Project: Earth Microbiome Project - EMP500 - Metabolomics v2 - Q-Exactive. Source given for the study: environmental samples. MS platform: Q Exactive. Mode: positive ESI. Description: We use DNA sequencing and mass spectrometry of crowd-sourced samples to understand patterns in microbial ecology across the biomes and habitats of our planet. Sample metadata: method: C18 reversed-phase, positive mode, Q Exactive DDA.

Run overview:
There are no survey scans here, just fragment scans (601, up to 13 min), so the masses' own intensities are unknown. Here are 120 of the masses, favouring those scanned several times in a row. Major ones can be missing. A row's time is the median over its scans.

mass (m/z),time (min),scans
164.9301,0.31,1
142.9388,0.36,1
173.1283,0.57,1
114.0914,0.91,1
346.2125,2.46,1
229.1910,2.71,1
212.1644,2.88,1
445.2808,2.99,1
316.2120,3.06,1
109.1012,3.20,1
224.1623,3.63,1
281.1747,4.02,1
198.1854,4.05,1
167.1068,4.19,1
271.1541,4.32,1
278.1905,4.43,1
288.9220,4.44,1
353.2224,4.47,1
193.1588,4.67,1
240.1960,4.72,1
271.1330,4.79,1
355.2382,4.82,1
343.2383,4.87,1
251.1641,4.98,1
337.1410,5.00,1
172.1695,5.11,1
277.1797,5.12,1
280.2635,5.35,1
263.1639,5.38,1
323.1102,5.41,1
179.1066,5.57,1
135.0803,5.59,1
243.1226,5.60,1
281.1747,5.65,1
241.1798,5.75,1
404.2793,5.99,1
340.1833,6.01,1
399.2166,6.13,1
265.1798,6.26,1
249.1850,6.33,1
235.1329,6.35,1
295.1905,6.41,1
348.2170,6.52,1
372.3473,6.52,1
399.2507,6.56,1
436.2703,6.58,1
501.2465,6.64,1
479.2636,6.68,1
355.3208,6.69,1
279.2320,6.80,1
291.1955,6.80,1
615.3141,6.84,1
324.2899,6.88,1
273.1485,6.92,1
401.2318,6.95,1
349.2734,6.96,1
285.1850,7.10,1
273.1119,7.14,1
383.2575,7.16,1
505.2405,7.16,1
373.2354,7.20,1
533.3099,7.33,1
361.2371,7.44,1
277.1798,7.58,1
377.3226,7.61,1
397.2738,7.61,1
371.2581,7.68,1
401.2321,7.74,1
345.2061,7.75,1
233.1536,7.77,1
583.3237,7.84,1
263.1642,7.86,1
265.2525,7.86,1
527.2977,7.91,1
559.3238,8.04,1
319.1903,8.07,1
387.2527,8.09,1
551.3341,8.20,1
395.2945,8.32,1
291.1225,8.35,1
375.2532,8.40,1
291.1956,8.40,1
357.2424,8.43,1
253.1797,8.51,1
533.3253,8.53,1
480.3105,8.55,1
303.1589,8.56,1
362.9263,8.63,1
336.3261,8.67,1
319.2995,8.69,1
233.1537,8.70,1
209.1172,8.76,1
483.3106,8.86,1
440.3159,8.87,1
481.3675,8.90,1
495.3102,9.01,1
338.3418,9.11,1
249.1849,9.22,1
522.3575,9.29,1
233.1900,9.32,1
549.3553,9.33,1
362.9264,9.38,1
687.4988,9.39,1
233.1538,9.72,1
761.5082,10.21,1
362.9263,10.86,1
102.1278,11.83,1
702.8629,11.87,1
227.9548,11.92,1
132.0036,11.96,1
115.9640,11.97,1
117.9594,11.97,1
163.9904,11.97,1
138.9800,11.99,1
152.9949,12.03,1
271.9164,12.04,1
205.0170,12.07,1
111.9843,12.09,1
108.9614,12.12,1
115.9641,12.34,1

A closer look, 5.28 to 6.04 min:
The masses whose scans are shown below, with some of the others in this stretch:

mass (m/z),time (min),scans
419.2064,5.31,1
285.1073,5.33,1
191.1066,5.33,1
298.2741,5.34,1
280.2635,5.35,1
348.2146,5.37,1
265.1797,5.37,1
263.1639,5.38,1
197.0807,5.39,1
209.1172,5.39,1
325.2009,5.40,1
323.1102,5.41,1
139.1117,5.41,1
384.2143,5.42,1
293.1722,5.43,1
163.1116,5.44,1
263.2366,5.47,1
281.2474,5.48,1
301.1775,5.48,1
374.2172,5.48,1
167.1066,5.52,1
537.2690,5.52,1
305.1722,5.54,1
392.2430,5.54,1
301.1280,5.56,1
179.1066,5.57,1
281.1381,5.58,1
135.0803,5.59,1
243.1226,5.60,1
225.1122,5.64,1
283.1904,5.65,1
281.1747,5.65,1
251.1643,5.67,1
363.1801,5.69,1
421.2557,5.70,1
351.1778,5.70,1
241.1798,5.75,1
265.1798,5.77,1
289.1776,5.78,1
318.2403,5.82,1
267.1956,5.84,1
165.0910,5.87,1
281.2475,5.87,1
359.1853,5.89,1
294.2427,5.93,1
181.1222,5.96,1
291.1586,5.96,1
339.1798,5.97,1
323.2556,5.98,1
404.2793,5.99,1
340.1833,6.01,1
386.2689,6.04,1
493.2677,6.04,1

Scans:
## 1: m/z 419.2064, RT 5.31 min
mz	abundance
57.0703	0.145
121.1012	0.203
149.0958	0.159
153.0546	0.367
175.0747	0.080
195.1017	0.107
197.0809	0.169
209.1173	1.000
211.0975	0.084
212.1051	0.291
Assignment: The ion is C23H31O7+.
Peak formulas, by exact mass: m/z 57.0703 C4H9+ | m/z 121.1012 C9H13+ | m/z 149.0958 C10H13O+ | m/z 153.0546 C8H9O3+ | m/z 175.0747 C11H11O2+ | m/z 195.1017 C11H15O3+ | m/z 197.0809 C10H13O4+ | m/z 209.1173 C12H17O3+ | m/z 211.0975 C11H15O4+ | m/z 212.1051 C11H16O4+•

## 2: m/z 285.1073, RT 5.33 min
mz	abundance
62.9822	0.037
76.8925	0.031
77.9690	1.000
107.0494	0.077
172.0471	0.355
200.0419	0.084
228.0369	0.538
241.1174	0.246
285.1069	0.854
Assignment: Precursor loses CO2 to 241.1174. Small ions: 107.0494 C7H7O+. Formula: undetermined. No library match.

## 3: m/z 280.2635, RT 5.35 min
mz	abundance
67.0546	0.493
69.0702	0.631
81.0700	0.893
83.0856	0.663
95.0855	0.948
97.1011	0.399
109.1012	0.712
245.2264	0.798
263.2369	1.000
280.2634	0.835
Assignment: The ion is C18H34NO+.
Peak formulas, by exact mass: m/z 67.0546 C5H7+ | m/z 69.0702 C5H9+ | m/z 81.0700 C6H9+ | m/z 83.0856 C6H11+ | m/z 95.0855 C7H11+ | m/z 97.1011 C7H13+ | m/z 109.1012 C8H13+ | m/z 245.2264 C18H29+ loss of H2O + NH3 | m/z 263.2369 C18H31O+ loss of NH3 | m/z 280.2634 precursor

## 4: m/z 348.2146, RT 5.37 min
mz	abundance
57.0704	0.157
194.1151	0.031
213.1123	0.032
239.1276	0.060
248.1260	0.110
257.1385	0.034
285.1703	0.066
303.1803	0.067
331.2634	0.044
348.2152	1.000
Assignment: Ion formula probably C18H31NNaO4+.
Peak formulas, by exact mass: m/z 57.0704 C4H9+ | m/z 194.1151 C9H17NNaO2+ | m/z 213.1123 C11H17O4+ | m/z 239.1276 C13H19O4+ | m/z 248.1260 C12H19NNaO3+ | m/z 303.1803 C16H26NNaO3+• | m/z 348.2152 precursor

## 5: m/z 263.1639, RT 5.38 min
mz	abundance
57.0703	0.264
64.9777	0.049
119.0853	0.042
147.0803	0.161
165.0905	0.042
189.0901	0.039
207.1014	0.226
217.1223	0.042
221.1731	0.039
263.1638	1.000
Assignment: Likely formula C16H22O3 ([M+H]+, ion C16H23O3+).
Peak formulas, by exact mass: m/z 57.0703 C4H9+ | m/z 119.0853 C9H11+ | m/z 147.0803 C10H11O+ | m/z 165.0905 C10H13O2+ loss of C6H10O | m/z 189.0901 C12H13O2+ loss of C4H10O | m/z 207.1014 C12H15O3+ loss of C4H8 | m/z 217.1223 C14H17O2+ loss of C2H6O | m/z 263.1638 precursor

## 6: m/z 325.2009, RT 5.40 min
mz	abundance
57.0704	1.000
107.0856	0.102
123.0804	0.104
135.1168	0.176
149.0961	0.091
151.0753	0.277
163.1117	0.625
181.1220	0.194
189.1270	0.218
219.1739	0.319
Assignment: Ion formula probably C18H29O5+.
Possible structures for C18H28O5 [M+H]+ (probability): CC(C)(C)c1ccc2c(c1)OCCOCCOCCOCCO2 (0.07) | CCC(C)C(=O)OC1CCC2(C)CC(=O)CC2C1(C)OC(C)=O (in silico) (0.04) | none of these (0.89)
Peak formulas, by exact mass: m/z 57.0704 C4H9+ | m/z 107.0856 C8H11+ | m/z 123.0804 C8H11O+ | m/z 135.1168 C10H15+ | m/z 149.0961 C10H13O+ | m/z 151.0753 C9H11O2+ | m/z 163.1117 C11H15O+ | m/z 181.1220 C11H17O2+ | m/z 189.1270 C13H17O+ | m/z 219.1739 C15H23O+

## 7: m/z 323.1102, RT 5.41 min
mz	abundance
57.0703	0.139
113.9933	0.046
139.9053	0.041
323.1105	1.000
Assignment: Likely formula C14H20O7 ([M+Na]+, ion C14H20NaO7+). Another ion of the same compound would help confirm this.
Peak formulas, by exact mass: m/z 57.0703 C4H9+ | m/z 323.1105 precursor

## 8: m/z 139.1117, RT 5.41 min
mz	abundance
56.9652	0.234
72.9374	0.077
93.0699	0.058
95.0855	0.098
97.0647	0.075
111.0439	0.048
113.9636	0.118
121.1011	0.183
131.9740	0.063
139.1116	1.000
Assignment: The ion is C9H15O+.

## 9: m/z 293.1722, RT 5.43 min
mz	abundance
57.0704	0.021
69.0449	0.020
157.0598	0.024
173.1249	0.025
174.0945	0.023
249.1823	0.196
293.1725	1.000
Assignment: Ion formula probably C15H26NaO4+. This scan alone may not settle the call.
Peak formulas, by exact mass: m/z 57.0704 C4H9+ | m/z 249.1823 C14H26NaO2+ loss of CO2 | m/z 293.1725 precursor

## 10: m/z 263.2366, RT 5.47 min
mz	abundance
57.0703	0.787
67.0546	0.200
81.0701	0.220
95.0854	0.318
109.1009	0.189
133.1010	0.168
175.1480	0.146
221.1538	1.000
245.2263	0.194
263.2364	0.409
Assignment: The ion is C18H31O+.
Peak formulas, by exact mass: m/z 57.0703 C4H9+ | m/z 67.0546 C5H7+ | m/z 81.0701 C6H9+ | m/z 95.0854 C7H11+ | m/z 109.1009 C8H13+ | m/z 133.1010 C10H13+ | m/z 175.1480 C13H19+ loss of C5H12O | m/z 245.2263 C18H29+ loss of H2O | m/z 263.2364 precursor

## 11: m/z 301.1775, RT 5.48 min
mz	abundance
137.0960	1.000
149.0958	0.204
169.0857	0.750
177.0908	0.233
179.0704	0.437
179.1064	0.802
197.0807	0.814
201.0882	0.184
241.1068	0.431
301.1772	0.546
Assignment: Ion formula probably C17H26NaO3+. Another ion of the same compound would help confirm this.
Peak formulas, by exact mass: m/z 137.0960 C9H13O+ | m/z 149.0958 C10H13O+ | m/z 169.0857 C9H13O3+ | m/z 177.0908 C11H13O2+ | m/z 179.0704 C10H11O3+ | m/z 179.1064 C11H15O2+ | m/z 201.0882 C11H14NaO2+ | m/z 301.1772 precursor

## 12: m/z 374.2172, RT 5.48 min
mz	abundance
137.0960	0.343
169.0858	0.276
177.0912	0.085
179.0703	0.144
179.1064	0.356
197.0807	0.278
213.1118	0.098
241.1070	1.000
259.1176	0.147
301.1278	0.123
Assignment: Likely formula C18H28O7 ([M+NH4]+, ion C18H32NO7+).
Peak formulas, by exact mass: m/z 137.0960 C9H13O+ | m/z 169.0858 C9H13O3+ | m/z 177.0912 C11H13O2+ | m/z 179.0703 C10H11O3+ | m/z 179.1064 C11H15O2+ | m/z 197.0807 C10H13O4+ | m/z 213.1118 C11H17O4+ | m/z 241.1070 C12H17O5+ | m/z 259.1176 C12H19O6+ | m/z 301.1278 C14H21O7+ loss of C4H11N

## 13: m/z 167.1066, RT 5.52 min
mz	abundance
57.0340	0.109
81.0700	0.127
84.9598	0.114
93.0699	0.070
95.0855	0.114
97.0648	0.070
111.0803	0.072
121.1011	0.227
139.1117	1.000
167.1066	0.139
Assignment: The ion is C10H15O2+. This scan alone may not settle the call.
Peak formulas, by exact mass: m/z 57.0340 C3H5O+ | m/z 81.0700 C6H9+ loss of C4H6O2 | m/z 93.0699 C7H9+ loss of C3H6O2 | m/z 95.0855 C7H11+ loss of C3H4O2 | m/z 97.0648 C6H9O+ loss of C4H6O | m/z 111.0803 C7H11O+ loss of C3H4O | m/z 121.1011 C9H13+ loss of CH2O2 | m/z 139.1117 C9H15O+ loss of CO | m/z 167.1066 precursor

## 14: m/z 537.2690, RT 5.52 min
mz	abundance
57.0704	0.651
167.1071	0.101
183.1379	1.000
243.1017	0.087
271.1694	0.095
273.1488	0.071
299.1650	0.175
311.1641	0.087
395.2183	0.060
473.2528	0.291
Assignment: Likely formula C28H40O10 ([M+H]+, ion C28H41O10+).
Peak formulas, by exact mass: m/z 57.0704 C4H9+ | m/z 167.1071 C10H15O2+ | m/z 183.1379 C11H19O2+ | m/z 243.1017 C15H15O3+ | m/z 271.1694 C18H23O2+ | m/z 273.1488 C17H21O3+ | m/z 299.1650 C19H23O3+ | m/z 311.1641 C20H23O3+ | m/z 473.2528 C27H37O7+ loss of CH2O2 + H2O

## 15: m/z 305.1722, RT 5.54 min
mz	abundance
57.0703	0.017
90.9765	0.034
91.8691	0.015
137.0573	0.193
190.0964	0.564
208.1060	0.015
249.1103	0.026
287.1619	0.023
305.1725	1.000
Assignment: Ion formula probably C16H26NaO4+. Another ion of the same compound would help confirm this.
Peak formulas, by exact mass: m/z 137.0573 C6H10NaO2+ | m/z 249.1103 C12H18NaO4+ loss of C4H8 | m/z 287.1619 C16H24NaO3+ loss of H2O | m/z 305.1725 precursor

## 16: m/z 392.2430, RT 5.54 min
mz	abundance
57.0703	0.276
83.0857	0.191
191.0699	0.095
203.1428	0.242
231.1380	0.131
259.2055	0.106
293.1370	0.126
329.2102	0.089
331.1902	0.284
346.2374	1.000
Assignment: The ion is C22H34NO5+.
Peak formulas, by exact mass: m/z 57.0703 C4H9+ | m/z 83.0857 C6H11+ | m/z 191.0699 C11H11O3+ | m/z 203.1428 C14H19O+ | m/z 231.1380 C15H19O2+ | m/z 259.2055 C18H27O+ | m/z 329.2102 C21H29O3+ loss of CH5NO2 | m/z 331.1902 C20H27O4+ loss of C2H7NO | m/z 346.2374 C21H32NO3+ loss of CH2O2

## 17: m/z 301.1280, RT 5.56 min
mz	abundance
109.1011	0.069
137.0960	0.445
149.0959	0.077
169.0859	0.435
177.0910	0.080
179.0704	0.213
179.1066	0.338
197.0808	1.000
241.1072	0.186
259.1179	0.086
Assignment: Likely formula C14H20O7 ([M+H]+, ion C14H21O7+).
Peak formulas, by exact mass: m/z 109.1011 C8H13+ | m/z 137.0960 C9H13O+ | m/z 149.0959 C10H13O+ | m/z 169.0859 C9H13O3+ | m/z 177.0910 C11H13O2+ | m/z 179.0704 C10H11O3+ | m/z 179.1066 C11H15O2+ | m/z 197.0808 C10H13O4+ | m/z 241.1072 C12H17O5+ loss of C2H4O2 | m/z 259.1179 C12H19O6+ loss of C2H2O

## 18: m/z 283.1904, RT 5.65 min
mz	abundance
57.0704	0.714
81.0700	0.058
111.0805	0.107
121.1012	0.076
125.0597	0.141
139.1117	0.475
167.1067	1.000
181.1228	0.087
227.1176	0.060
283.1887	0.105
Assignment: Likely formula C16H26O4 ([M+H]+, ion C16H27O4+).
Peak formulas, by exact mass: m/z 57.0704 C4H9+ | m/z 81.0700 C6H9+ | m/z 111.0805 C7H11O+ | m/z 121.1012 C9H13+ | m/z 125.0597 C7H9O2+ | m/z 139.1117 C9H15O+ | m/z 167.1067 C10H15O2+ | m/z 181.1228 C11H17O2+ | m/z 283.1887 precursor

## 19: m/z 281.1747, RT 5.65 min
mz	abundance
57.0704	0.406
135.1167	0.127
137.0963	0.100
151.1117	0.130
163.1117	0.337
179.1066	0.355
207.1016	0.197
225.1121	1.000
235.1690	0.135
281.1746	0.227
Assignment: The ion is C16H25O4+.
Peak formulas, by exact mass: m/z 57.0704 C4H9+ | m/z 135.1167 C10H15+ | m/z 137.0963 C9H13O+ | m/z 151.1117 C10H15O+ | m/z 163.1117 C11H15O+ | m/z 179.1066 C11H15O2+ | m/z 207.1016 C12H15O3+ loss of C4H10O | m/z 225.1121 C12H17O4+ loss of C4H8 | m/z 235.1690 C15H23O2+ loss of CH2O2 | m/z 281.1746 precursor

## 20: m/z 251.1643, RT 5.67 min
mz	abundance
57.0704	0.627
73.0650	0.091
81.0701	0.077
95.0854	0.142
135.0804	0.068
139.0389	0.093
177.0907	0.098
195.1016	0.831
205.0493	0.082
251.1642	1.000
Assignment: The ion is C15H23O3+.
Peak formulas, by exact mass: m/z 57.0704 C4H9+ | m/z 73.0650 C4H9O+ | m/z 81.0701 C6H9+ | m/z 95.0854 C7H11+ | m/z 135.0804 C9H11O+ | m/z 139.0389 C7H7O3+ | m/z 177.0907 C11H13O2+ loss of C4H10O | m/z 195.1016 C11H15O3+ loss of C4H8 | m/z 251.1642 precursor

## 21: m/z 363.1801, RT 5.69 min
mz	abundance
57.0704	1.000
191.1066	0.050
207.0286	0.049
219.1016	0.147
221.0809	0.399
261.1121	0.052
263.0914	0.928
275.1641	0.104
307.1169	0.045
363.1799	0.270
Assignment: Likely formula C20H26O6 ([M+H]+, ion C20H27O6+).
Peak formulas, by exact mass: m/z 57.0704 C4H9+ | m/z 191.1066 C12H15O2+ | m/z 207.0286 C10H7O5+ | m/z 219.1016 C13H15O3+ | m/z 221.0809 C12H13O4+ | m/z 261.1121 C15H17O4+ | m/z 263.0914 C14H15O5+ | m/z 275.1641 C17H23O3+ loss of C3H4O3 | m/z 307.1169 C16H19O6+ loss of C4H8 | m/z 363.1799 precursor

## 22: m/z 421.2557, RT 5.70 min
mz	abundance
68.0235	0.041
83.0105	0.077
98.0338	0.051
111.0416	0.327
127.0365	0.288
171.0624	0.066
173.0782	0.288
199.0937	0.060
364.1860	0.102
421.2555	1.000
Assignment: Ion formula probably C22H38NaO6+. This scan alone may not settle the call.
Peak formulas, by exact mass: m/z 83.0105 C2H4NaO2+ | m/z 111.0416 C4H8NaO2+ | m/z 127.0365 C4H8NaO3+ | m/z 171.0624 C6H12NaO4+ | m/z 173.0782 C6H14NaO4+ | m/z 199.0937 C8H16NaO4+ | m/z 364.1860 C18H29NaO6+• | m/z 421.2555 precursor

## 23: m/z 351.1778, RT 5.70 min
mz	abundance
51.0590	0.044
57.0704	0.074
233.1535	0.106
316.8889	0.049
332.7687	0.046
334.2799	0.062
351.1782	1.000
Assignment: The ion is C17H28NaO6+. Another ion of the same compound would help confirm this.

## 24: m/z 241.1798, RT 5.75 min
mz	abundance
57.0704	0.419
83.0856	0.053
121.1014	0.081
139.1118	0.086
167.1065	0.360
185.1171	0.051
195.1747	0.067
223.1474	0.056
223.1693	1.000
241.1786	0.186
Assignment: The ion is C14H25O3+.
Peak formulas, by exact mass: m/z 57.0704 C4H9+ | m/z 83.0856 C6H11+ | m/z 121.1014 C9H13+ | m/z 139.1118 C9H15O+ | m/z 167.1065 C10H15O2+ loss of C4H10O | m/z 185.1171 C10H17O3+ loss of C4H8 | m/z 195.1747 C13H23O+ loss of CH2O2 | m/z 223.1693 C14H23O2+ loss of H2O | m/z 241.1786 precursor

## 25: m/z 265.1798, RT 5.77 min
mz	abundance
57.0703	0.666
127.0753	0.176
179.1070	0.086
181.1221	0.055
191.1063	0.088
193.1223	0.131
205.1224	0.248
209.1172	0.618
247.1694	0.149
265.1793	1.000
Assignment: The ion is C16H25O3+.
Peak formulas, by exact mass: m/z 57.0703 C4H9+ | m/z 127.0753 C7H11O2+ | m/z 179.1070 C11H15O2+ loss of C5H10O | m/z 181.1221 C11H17O2+ loss of C5H8O | m/z 191.1063 C12H15O2+ loss of C4H10O | m/z 193.1223 C12H17O2+ loss of C4H8O | m/z 205.1224 C13H17O2+ loss of C3H8O | m/z 209.1172 C12H17O3+ loss of C4H8 | m/z 247.1694 C16H23O2+ loss of H2O | m/z 265.1793 precursor

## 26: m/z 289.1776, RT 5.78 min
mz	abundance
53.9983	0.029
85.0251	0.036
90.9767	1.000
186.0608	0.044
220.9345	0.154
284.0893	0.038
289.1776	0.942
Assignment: Ion formula probably C16H26NaO3+. Another ion of the same compound would help confirm this. Some main peaks are unassigned, so the spectrum may be mixed.

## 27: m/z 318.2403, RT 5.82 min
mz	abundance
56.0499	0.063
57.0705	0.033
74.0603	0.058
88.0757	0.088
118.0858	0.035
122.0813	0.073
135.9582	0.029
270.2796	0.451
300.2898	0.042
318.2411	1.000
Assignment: Ion formula probably C18H33NNaO2+. Another ion of the same compound would help confirm this.

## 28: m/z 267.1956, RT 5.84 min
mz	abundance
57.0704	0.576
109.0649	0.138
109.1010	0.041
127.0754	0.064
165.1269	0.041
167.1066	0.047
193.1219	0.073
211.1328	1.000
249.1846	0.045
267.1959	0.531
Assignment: The ion is C16H27O3+.
Peak formulas, by exact mass: m/z 57.0704 C4H9+ | m/z 109.0649 C7H9O+ | m/z 109.1010 C8H13+ | m/z 127.0754 C7H11O2+ | m/z 165.1269 C11H17O+ | m/z 167.1066 C10H15O2+ | m/z 193.1219 C12H17O2+ loss of C4H10O | m/z 211.1328 C12H19O3+ loss of C4H8 | m/z 249.1846 C16H25O2+ loss of H2O | m/z 267.1959 precursor

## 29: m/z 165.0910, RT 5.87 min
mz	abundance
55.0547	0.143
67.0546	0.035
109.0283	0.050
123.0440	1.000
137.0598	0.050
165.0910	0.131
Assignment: The ion is C10H13O2+.
Peak formulas, by exact mass: m/z 55.0547 C4H7+ | m/z 109.0283 C6H5O2+ loss of C4H8 | m/z 123.0440 C7H7O2+ loss of C3H6 | m/z 137.0598 C8H9O2+ loss of C2H4 | m/z 165.0910 precursor

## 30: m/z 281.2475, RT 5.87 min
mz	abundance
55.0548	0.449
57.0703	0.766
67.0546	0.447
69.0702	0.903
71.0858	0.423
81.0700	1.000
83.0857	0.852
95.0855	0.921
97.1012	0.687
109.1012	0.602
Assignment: The ion is C18H33O2+.
Peak formulas, by exact mass: m/z 55.0548 C4H7+ | m/z 57.0703 C4H9+ | m/z 67.0546 C5H7+ | m/z 69.0702 C5H9+ | m/z 71.0858 C5H11+ | m/z 81.0700 C6H9+ | m/z 83.0857 C6H11+ | m/z 95.0855 C7H11+ | m/z 97.1012 C7H13+ | m/z 109.1012 C8H13+

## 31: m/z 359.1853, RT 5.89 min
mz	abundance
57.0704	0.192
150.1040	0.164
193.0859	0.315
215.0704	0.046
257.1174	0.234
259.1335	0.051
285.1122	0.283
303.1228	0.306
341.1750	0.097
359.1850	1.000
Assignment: The ion is C21H27O5+.
Peak formulas, by exact mass: m/z 57.0704 C4H9+ | m/z 150.1040 C10H14O+• | m/z 193.0859 C11H13O3+ | m/z 215.0704 C13H11O3+ | m/z 257.1174 C16H17O3+ | m/z 259.1335 C16H19O3+ | m/z 285.1122 C17H17O4+ loss of C4H10O | m/z 303.1228 C17H19O5+ loss of C4H8 | m/z 341.1750 C21H25O4+ loss of H2O | m/z 359.1850 precursor

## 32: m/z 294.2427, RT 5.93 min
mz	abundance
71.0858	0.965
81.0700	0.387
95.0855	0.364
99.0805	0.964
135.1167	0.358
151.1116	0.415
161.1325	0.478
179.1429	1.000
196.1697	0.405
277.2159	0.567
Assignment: The ion is C18H32NO2+.
Peak formulas, by exact mass: m/z 71.0858 C5H11+ | m/z 81.0700 C6H9+ | m/z 95.0855 C7H11+ | m/z 99.0805 C6H11O+ | m/z 135.1167 C10H15+ | m/z 151.1116 C10H15O+ | m/z 161.1325 C12H17+ | m/z 179.1429 C12H19O+ | m/z 196.1697 C12H22NO+ loss of C6H10O | m/z 277.2159 C18H29O2+ loss of NH3

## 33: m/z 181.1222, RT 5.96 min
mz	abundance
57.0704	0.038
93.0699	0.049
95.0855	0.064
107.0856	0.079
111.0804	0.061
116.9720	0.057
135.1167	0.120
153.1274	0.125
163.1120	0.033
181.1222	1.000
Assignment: Likely formula C11H16O2 ([M+H]+, ion C11H17O2+).
Peak formulas, by exact mass: m/z 57.0704 C4H9+ | m/z 93.0699 C7H9+ loss of C4H8O2 | m/z 95.0855 C7H11+ loss of C4H6O2 | m/z 107.0856 C8H11+ loss of C3H6O2 | m/z 111.0804 C7H11O+ loss of C4H6O | m/z 135.1167 C10H15+ loss of CH2O2 | m/z 153.1274 C10H17O+ loss of CO | m/z 163.1120 C11H15O+ loss of H2O | m/z 181.1222 precursor

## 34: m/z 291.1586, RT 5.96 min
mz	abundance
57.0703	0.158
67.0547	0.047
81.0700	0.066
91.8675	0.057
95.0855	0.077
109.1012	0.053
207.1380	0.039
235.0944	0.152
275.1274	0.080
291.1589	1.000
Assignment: Ion formula probably C17H23O4+.
Peak formulas, by exact mass: m/z 57.0703 C4H9+ | m/z 67.0547 C5H7+ | m/z 81.0700 C6H9+ | m/z 95.0855 C7H11+ | m/z 109.1012 C8H13+ | m/z 207.1380 C13H19O2+ loss of C4H4O2 | m/z 275.1274 C16H19O4+ loss of CH4 | m/z 291.1589 precursor

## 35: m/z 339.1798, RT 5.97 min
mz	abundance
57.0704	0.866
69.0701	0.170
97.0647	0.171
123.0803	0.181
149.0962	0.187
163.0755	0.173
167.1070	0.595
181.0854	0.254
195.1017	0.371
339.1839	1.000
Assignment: The ion is C18H27O6+.
Peak formulas, by exact mass: m/z 57.0704 C4H9+ | m/z 69.0701 C5H9+ | m/z 97.0647 C6H9O+ | m/z 123.0803 C8H11O+ | m/z 149.0962 C10H13O+ | m/z 163.0755 C10H11O2+ | m/z 167.1070 C10H15O2+ | m/z 181.0854 C10H13O3+ | m/z 195.1017 C11H15O3+ | m/z 339.1839 precursor

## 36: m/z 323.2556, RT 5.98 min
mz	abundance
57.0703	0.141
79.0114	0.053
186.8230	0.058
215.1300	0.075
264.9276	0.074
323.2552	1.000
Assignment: Ion formula probably C18H36NaO3+. Another ion of the same compound would help confirm this.

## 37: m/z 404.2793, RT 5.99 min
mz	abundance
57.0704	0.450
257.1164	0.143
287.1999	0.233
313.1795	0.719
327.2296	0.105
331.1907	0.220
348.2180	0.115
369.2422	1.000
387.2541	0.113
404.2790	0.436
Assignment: The ion is C24H38NO4+.
Peak formulas, by exact mass: m/z 57.0704 C4H9+ | m/z 287.1999 C19H27O2+ | m/z 331.1907 C20H27O4+ loss of C4H11N | m/z 348.2180 C20H30NO4+ loss of C4H8 | m/z 369.2422 C24H33O3+ loss of H2O + NH3 | m/z 387.2541 C24H35O4+ loss of NH3 | m/z 404.2790 precursor

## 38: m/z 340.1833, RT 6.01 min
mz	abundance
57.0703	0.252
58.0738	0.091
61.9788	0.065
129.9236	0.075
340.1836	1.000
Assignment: Ion formula probably C18H27O6+. The selected precursor is its M+1 isotope peak.

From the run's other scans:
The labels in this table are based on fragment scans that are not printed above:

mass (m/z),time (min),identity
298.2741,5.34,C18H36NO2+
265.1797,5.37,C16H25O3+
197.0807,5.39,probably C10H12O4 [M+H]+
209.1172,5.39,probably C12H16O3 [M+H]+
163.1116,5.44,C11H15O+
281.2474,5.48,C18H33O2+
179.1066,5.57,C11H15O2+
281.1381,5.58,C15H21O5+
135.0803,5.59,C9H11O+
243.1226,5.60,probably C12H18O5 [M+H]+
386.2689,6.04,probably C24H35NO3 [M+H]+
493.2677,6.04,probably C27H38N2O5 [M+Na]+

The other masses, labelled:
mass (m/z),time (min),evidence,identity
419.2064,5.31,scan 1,C23H31O7+
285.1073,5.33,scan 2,unassigned
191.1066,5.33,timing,probably [M+H-H2O]+ of the molecule that gives 209.1172 (C12H16O3)
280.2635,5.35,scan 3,C18H34NO+
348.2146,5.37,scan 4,tentatively C18H31NNaO4+
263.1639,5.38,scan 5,probably C16H22O3 [M+H]+
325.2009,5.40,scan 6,tentatively C18H29O5+
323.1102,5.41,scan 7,probably C14H20O7 [M+Na]+
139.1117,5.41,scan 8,probably C9H15O+
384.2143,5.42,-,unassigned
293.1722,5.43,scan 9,tentatively C15H26NaO4+
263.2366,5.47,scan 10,C18H31O+
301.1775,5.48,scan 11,tentatively C17H26NaO3+
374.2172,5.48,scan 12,probably C18H28O7 [M+NH4]+
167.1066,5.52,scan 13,probably C10H15O2+
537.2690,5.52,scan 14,probably C28H40O10 [M+H]+
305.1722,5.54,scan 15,tentatively C16H26NaO4+
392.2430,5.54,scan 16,C22H34NO5+
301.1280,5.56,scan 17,probably C14H20O7 [M+H]+
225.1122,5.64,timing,probably [M+H-H2O]+ of the molecule that gives 243.1226 (C12H18O5)
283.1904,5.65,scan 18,probably C16H26O4 [M+H]+
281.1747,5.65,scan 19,C16H25O4+
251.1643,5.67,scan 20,C15H23O3+
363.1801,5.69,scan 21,probably C20H26O6 [M+H]+
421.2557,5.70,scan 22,tentatively C22H38NaO6+
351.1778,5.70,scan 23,probably C17H28NaO6+
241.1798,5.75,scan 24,C14H25O3+
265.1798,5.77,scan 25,C16H25O3+
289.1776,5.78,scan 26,tentatively C16H26NaO3+ (the spectrum may be mixed)
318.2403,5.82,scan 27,tentatively C18H33NNaO2+
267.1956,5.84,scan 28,C16H27O3+
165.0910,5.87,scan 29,C10H13O2+
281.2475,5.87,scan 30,C18H33O2+
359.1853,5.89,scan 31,C21H27O5+
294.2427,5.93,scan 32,C18H32NO2+
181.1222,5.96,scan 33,probably C11H16O2 [M+H]+
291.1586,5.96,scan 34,tentatively C17H23O4+
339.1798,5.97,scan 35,C18H27O6+
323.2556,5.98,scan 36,tentatively C18H36NaO3+
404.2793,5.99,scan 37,C24H38NO4+
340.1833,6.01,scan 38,perhaps an isotope peak of C18H27O6+

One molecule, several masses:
- At 5.39 min, 2 masses probably come from one molecule, C12H16O3: 209.1172 [M+H]+ and 191.1066 [M+H-H2O]+.
- At 5.60 min, 2 masses probably come from one molecule, C12H18O5: 243.1226 [M+H]+ and 225.1122 [M+H-H2O]+.